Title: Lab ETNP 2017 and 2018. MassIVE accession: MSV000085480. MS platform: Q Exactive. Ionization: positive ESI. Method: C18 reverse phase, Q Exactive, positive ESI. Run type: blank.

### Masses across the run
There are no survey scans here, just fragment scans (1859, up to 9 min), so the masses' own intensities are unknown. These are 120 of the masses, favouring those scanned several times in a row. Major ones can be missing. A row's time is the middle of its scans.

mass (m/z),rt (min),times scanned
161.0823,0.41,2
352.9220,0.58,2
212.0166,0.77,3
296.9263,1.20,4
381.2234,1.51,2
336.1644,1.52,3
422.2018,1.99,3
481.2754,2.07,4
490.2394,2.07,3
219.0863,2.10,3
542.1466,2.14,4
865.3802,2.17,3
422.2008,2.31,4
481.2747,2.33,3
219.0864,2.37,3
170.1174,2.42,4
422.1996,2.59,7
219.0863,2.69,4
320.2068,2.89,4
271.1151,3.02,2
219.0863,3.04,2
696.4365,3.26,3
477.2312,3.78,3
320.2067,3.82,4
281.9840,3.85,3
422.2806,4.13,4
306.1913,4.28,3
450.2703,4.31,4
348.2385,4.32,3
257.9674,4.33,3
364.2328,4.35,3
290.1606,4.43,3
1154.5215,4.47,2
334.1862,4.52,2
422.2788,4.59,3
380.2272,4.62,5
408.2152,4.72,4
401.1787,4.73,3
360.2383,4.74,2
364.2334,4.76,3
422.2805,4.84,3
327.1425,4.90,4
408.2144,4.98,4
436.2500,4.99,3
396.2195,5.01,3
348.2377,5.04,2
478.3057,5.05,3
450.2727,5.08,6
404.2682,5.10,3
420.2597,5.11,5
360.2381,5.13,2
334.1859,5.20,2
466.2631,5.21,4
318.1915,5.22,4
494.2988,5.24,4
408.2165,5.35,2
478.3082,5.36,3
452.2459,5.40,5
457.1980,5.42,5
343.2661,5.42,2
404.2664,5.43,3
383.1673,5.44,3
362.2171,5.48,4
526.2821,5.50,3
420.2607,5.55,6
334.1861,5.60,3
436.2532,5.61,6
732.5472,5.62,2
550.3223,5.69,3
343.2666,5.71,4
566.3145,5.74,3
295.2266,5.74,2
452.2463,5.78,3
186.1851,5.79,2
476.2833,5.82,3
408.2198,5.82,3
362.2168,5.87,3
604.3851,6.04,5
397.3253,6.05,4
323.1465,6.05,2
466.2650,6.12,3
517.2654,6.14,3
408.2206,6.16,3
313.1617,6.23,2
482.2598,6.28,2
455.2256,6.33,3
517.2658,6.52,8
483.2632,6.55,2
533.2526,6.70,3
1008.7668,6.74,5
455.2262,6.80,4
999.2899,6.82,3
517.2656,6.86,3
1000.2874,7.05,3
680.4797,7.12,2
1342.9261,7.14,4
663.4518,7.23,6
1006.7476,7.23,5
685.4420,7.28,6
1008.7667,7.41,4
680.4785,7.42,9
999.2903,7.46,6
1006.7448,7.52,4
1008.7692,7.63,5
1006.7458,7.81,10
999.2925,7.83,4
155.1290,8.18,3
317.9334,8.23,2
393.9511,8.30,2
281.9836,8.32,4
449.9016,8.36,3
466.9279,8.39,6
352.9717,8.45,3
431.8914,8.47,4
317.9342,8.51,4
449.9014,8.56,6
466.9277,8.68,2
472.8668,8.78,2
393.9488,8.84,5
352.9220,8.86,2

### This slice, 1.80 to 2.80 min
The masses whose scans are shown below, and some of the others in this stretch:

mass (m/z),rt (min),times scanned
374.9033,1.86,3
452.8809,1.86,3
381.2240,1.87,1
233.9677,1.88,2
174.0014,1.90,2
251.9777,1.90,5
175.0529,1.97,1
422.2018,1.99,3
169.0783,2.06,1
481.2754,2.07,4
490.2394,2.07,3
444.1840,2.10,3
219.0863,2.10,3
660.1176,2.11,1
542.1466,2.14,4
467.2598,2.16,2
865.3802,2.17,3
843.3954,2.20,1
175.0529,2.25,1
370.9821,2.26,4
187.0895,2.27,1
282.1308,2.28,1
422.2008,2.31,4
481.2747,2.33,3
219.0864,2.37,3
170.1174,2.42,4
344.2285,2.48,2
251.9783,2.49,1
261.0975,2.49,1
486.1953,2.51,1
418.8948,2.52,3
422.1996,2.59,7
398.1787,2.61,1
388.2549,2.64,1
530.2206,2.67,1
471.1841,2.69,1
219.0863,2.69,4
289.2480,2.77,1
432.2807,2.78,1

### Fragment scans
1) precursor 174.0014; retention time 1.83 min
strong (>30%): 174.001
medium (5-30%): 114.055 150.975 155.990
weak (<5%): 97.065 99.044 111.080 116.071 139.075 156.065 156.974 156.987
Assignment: Mass differences fit NH3 to 156.974, H2O to 155.990. No confident formula. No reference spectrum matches.

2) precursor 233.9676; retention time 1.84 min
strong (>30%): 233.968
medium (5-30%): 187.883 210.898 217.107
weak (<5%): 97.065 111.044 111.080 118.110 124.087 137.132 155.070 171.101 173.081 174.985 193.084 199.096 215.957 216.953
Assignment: Mass differences fit H2O to 215.957. No confident formula. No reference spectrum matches.

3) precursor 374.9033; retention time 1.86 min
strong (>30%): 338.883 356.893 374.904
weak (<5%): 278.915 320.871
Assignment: Likely inorganic or metal-containing ion. Confidence 0.80.

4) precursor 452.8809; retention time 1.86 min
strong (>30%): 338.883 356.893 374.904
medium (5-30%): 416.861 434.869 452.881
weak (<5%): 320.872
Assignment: Likely inorganic or metal-containing ion. Confidence 0.80.

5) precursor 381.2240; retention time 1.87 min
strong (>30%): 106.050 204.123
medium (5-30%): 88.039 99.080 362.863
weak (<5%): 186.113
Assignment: Small ions: 106.050 C3H8NO3+, 99.080 C6H11O+, 88.039 C3H6NO2+. Candidate ion formulas, none certain: C16H33N2O8+ 0.09. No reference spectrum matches.

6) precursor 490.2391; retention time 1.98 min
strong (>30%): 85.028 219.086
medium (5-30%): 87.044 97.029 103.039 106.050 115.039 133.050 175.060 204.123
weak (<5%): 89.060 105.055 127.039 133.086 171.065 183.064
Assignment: Tentative composition C21H36N3O10+. Confidence 0.51.
Peak assignments:
- 85.028: C4H5O2+
- 87.044: C4H7O2+
- 97.029: C5H5O2+
- 103.039: C4H7O3+
- 106.050: C3H8NO3+
- 115.039: C5H7O3+
- 133.050: C5H9O4+
- 175.060: C7H11O5+
- 204.123: C9H18NO4+
- 219.086: C9H15O6+

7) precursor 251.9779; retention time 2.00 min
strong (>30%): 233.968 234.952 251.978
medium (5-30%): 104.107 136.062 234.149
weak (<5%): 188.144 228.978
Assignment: Likely inorganic or metal-containing ion. Confidence 0.80.

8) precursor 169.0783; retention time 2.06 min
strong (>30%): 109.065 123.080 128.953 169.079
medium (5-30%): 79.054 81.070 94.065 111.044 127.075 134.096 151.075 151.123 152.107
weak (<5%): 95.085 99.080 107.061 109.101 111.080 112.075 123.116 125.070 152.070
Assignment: Small ions: 94.065 C6H8N+, 81.070 C6H9+, 79.054 C6H7+. No confident formula. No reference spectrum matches.

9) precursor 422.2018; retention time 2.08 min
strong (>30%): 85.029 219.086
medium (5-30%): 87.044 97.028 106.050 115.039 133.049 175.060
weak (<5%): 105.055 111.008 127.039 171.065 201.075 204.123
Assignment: Ion C18H32NO10+, likely [M+H]+ of C18H31NO10; structure open. Another ion of the same compound would help confirm this. Confidence 0.72.
Peak assignments:
- 85.029: C4H5O2+
- 87.044: C4H7O2+
- 97.028: C5H5O2+
- 106.050: C3H8NO3+
- 115.039: C5H7O3+
- 133.049: C5H9O4+
- 175.060: C7H11O5+
- 219.086: C9H15O6+

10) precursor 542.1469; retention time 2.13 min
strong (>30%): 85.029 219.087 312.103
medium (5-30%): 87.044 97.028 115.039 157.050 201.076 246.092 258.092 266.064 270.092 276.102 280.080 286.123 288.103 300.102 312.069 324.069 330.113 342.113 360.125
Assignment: Small ions: 157.050 C7H9O4+, 115.039 C5H7O3+, 97.028 C5H5O2+, 87.044 C4H7O2+, 85.029 C4H5O2+. Candidate ion formulas, none certain: C27H28NO9S+ 0.12. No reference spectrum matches.

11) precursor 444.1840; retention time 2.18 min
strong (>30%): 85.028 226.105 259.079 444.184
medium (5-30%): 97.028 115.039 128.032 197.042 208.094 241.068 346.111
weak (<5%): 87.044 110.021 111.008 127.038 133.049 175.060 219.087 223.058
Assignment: Ion C18H31NNaO10+, likely [M+Na]+ of C18H31NO10; structure open. Confidence 0.78.
Peak assignments:
- 85.028: C4H5O2+
- 87.044: C4H7O2+
- 97.028: C5H5O2+
- 115.039: C5H7O3+
- 127.038: C6H7O3+
- 128.032: C3H7NNaO3+
- 197.042: C7H10NaO5+
- 208.094: C9H15NNaO3+
- 219.087: C9H15O6+
- 226.105: C9H17NNaO4+
- 241.068: C9H14NaO6+
- 259.079: C9H16NaO7+
- 346.111: C12H21NNaO9+ (C6H10O lost)
- 444.184: C18H31NNaO10+ (precursor)

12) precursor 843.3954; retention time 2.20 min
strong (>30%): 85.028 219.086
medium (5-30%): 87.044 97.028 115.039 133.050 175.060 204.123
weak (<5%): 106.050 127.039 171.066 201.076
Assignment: Small ions: 133.050 C5H9O4+, 115.039 C5H7O3+, 97.028 C5H5O2+, 87.044 C4H7O2+, 85.028 C4H5O2+. No confident formula. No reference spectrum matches.

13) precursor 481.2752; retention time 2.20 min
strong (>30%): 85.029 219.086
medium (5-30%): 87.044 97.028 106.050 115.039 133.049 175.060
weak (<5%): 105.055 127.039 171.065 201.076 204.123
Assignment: Small ions: 115.039 C5H7O3+, 106.050 C3H8NO3+, 97.028 C5H5O2+, 87.044 C4H7O2+, 85.029 C4H5O2+. No confident formula. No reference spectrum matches.

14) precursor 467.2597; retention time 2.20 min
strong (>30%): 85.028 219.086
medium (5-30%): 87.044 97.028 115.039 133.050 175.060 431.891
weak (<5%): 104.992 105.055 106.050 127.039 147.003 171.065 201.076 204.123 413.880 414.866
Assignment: Tentative composition C20H39N2O10+. Confidence 0.65.
Peak assignments:
- 85.028: C4H5O2+
- 87.044: C4H7O2+
- 97.028: C5H5O2+
- 106.050: C3H8NO3+
- 115.039: C5H7O3+
- 133.050: C5H9O4+
- 171.065: C8H11O4+
- 175.060: C7H11O5+
- 204.123: C9H18NO4+
- 219.086: C9H15O6+

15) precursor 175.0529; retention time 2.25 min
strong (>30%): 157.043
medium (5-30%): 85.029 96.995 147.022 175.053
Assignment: Ion C6H11N2O2S+, likely [M+H]+ of C6H10N2O2S; structure open. Confidence 0.78.
Peak assignments:
- 85.029: C4H5O2+ (C2H6N2S lost)
- 147.022: C4H7N2O2S+ (C2H4 lost)
- 157.043: C6H9N2OS+ (H2O lost)
- 175.053: C6H11N2O2S+ (precursor)

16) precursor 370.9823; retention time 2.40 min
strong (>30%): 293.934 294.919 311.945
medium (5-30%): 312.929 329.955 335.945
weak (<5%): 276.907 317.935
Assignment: Likely inorganic or metal-containing ion. Confidence 0.80.

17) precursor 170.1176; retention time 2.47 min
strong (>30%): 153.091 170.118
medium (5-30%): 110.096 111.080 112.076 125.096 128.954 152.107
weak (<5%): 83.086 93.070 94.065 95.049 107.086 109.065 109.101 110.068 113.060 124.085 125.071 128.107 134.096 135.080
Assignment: Ion formula C9H16NO2+; adduct and structure open. Confidence 1.00.
Peak assignments:
- 93.070: C7H9+ (C2H7NO2 lost)
- 95.049: C6H7O+ (C3H9NO lost)
- 107.086: C8H11+ (CH5NO2 lost)
- 110.096: C7H12N+ (C2H4O2 lost)
- 111.080: C7H11O+ (C2H5NO lost)
- 112.076: C6H10NO+ (C3H6O lost)
- 113.060: C6H9O2+ (C3H7N lost)
- 125.096: C8H13O+ (CH3NO lost)
- 128.107: C7H14NO+ (C2H2O lost)
- 134.096: C9H12N+ (2 H2O lost)
- 135.080: C9H11O+ (H2O + NH3 lost)
- 152.107: C9H14NO+ (H2O lost)
- 153.091: C9H13O2+ (NH3 lost)
- 170.118: C9H16NO2+ (precursor)

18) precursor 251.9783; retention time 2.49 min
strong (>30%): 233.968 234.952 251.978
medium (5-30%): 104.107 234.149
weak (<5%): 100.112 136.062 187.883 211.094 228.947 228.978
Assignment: Likely inorganic or metal-containing ion. Confidence 0.80.

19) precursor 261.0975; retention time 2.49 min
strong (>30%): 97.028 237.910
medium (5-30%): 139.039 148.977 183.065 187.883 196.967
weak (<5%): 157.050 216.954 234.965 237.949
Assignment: Small ions: 139.039 C7H7O3+, 97.028 C5H5O2+. No confident formula. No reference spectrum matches.

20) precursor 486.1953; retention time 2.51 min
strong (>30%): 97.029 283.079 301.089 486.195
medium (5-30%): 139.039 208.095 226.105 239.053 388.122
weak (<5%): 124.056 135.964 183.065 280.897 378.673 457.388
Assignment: Small ions: 139.039 C7H7O3+, 97.029 C5H5O2+. Candidate ion formulas, none certain: C20H33NNaO11+ 0.27. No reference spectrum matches.

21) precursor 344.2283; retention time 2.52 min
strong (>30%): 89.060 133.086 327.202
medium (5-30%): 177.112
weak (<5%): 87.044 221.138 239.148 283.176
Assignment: heptaethylene glycol, OCCOCCOCCOCCOCCOCCOCCO; C14H30O8, [M+NH4]+. No standard was run. Confidence 0.96. Likely class: Organooxygen compounds.
Candidates for C14H30O8 [M+NH4]+, with the chance of each:
- heptaethylene glycol, OCCOCCOCCOCCOCCOCCOCCO 0.96
- something else 0.04
Peak assignments:
- 89.060: C4H9O2+ (*CCOCCO)
- 133.086: C6H13O3+ (*CCOCCOCCO)
- 177.112: C8H17O4+ (*CCOCCOCCOCCO)
- 239.148: C10H23O6+ (*OCCOCCOCCOCCOCCO)
- 327.202: C14H31O8+ (NH3 lost)

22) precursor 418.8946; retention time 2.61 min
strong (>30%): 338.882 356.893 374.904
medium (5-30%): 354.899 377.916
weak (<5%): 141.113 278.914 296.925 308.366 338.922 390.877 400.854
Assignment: Likely inorganic or metal-containing ion. Confidence 0.80.

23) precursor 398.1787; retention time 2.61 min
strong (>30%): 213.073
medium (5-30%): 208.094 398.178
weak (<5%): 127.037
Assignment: Candidate ion formulas, none certain: C17H29NNaO8+ 0.44. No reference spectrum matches.

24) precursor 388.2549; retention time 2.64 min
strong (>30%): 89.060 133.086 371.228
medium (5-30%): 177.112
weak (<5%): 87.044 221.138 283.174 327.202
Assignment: Octaethylene glycol, OCCOCCOCCOCCOCCOCCOCCOCCO; C16H34O9, [M+NH4]+. No standard was run. Confidence 0.92. Likely class: Organooxygen compounds.
Candidates for C16H34O9 [M+NH4]+, with the chance of each:
- Octaethylene glycol, OCCOCCOCCOCCOCCOCCOCCOCCO 0.92
- something else 0.08
Peak assignments:
- 87.044: C4H7O2+
- 89.060: C4H9O2+ (*CCOCCO)
- 133.086: C6H13O3+ (*CCOCCOCCO)
- 177.112: C8H17O4+ (*CCOCCOCCOCCO)
- 371.228: C16H35O9+ (NH3 lost)

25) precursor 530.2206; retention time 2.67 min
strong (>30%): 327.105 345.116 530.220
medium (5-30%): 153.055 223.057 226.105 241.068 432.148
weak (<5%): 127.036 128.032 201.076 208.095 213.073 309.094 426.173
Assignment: Candidate ion formulas, none certain: C22H37NNaO12+ 0.51; C28H36NO7S+ 0.39. Top candidate: [M+Na]+ of C22H37NO12. If C22H37NNaO12+: assigned ions: 432.148 C16H27NNaO11+, 426.173 C18H29NNaO9+, 345.116 C13H22NaO9+, 327.105 C13H20NaO8+, 241.068 C9H14NaO6+, 226.105 C9H17NNaO4+, 223.057 C9H12NaO5+, 208.095 C9H15NNaO3+, 201.076 C9H13O5+, 153.055 C8H9O3+, 127.036 C4H8NaO3+. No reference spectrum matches.

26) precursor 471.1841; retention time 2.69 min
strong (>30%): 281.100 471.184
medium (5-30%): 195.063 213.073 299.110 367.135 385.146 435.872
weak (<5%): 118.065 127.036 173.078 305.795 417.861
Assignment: [M+Na]+ of C20H32O11, probably CC(O)CC(=O)OC(C)CC(=O)OC(C)CC(=O)OC(C)CC(=O)OC(C)CC(=O)O. Confidence 0.78. Likely class: Carboxylic acids and derivatives.
Candidates for C20H32O11 [M+Na]+, with the chance of each:
- CC(O)CC(=O)OC(C)CC(=O)OC(C)CC(=O)OC(C)CC(=O)OC(C)CC(=O)O 0.78
- something else 0.22
Peak assignments:
- 127.036: C4H8NaO3+
- 173.078: C6H14NaO4+
- 195.063: C8H12NaO4+
- 213.073: C8H14NaO5+
- 281.100: C12H18NaO6+
- 299.110: C12H20NaO7+
- 367.135: C16H24NaO8+
- 385.146: C16H26NaO9+ (C4H6O2 lost)
- 471.184: C20H32NaO11+ (precursor)

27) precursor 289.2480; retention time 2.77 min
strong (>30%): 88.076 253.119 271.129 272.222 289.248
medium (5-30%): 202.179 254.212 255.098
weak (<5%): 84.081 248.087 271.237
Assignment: Mass differences fit NH3 to 272.222, H2O + NH3 to 254.212. Small ions: 88.076 C4H10NO+. No confident formula. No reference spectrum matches.

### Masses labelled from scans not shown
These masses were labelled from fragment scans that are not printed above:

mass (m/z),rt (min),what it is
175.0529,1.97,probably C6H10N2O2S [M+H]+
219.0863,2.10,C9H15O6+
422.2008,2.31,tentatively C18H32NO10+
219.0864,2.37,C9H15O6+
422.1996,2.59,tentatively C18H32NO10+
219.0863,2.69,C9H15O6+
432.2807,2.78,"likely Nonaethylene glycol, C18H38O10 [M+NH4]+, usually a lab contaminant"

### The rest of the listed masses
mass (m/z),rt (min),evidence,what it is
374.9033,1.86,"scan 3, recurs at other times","probably an inorganic or metal-containing ion (perhaps background, or a peak's tail)"
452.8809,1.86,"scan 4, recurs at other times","probably an inorganic or metal-containing ion (perhaps background, or a peak's tail)"
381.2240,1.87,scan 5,unknown
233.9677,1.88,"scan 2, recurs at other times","unknown (perhaps background, or a peak's tail)"
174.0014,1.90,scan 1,unknown
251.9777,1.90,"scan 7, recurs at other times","probably an inorganic or metal-containing ion (perhaps background, or a peak's tail)"
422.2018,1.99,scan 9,probably C18H31NO10 [M+H]+
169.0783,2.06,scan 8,unknown
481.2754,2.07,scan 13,unknown
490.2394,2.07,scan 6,tentatively C21H36N3O10+
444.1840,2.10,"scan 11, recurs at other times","probably C18H31NO10 [M+Na]+ (perhaps background, or a peak's tail)"
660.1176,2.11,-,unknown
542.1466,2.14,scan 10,unknown
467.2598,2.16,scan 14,tentatively C20H39N2O10+
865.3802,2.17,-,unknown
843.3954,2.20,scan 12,unknown
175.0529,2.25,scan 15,probably C6H10N2O2S [M+H]+
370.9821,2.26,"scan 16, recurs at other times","probably an inorganic or metal-containing ion (perhaps background, or a peak's tail)"
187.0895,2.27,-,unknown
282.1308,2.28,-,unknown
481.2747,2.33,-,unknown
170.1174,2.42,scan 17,C9H16NO2+
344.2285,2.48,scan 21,"heptaethylene glycol, C14H30O8 [M+NH4]+, usually a lab contaminant"
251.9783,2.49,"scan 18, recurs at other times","probably an inorganic or metal-containing ion (perhaps background, or a peak's tail)"
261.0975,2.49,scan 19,unknown
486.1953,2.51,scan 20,unknown
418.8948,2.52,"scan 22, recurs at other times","probably an inorganic or metal-containing ion (perhaps background, or a peak's tail)"
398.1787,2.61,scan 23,unknown
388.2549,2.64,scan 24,"Octaethylene glycol, C16H34O9 [M+NH4]+, usually a lab contaminant"
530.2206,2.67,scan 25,unknown
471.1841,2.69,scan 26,"likely CC(O)CC(=O)OC(C)CC(=O)OC(C)CC(=O)OC(C)CC(=O)OC(C)CC(=O)O, C20H32O11 [M+Na]+"
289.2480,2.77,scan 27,unknown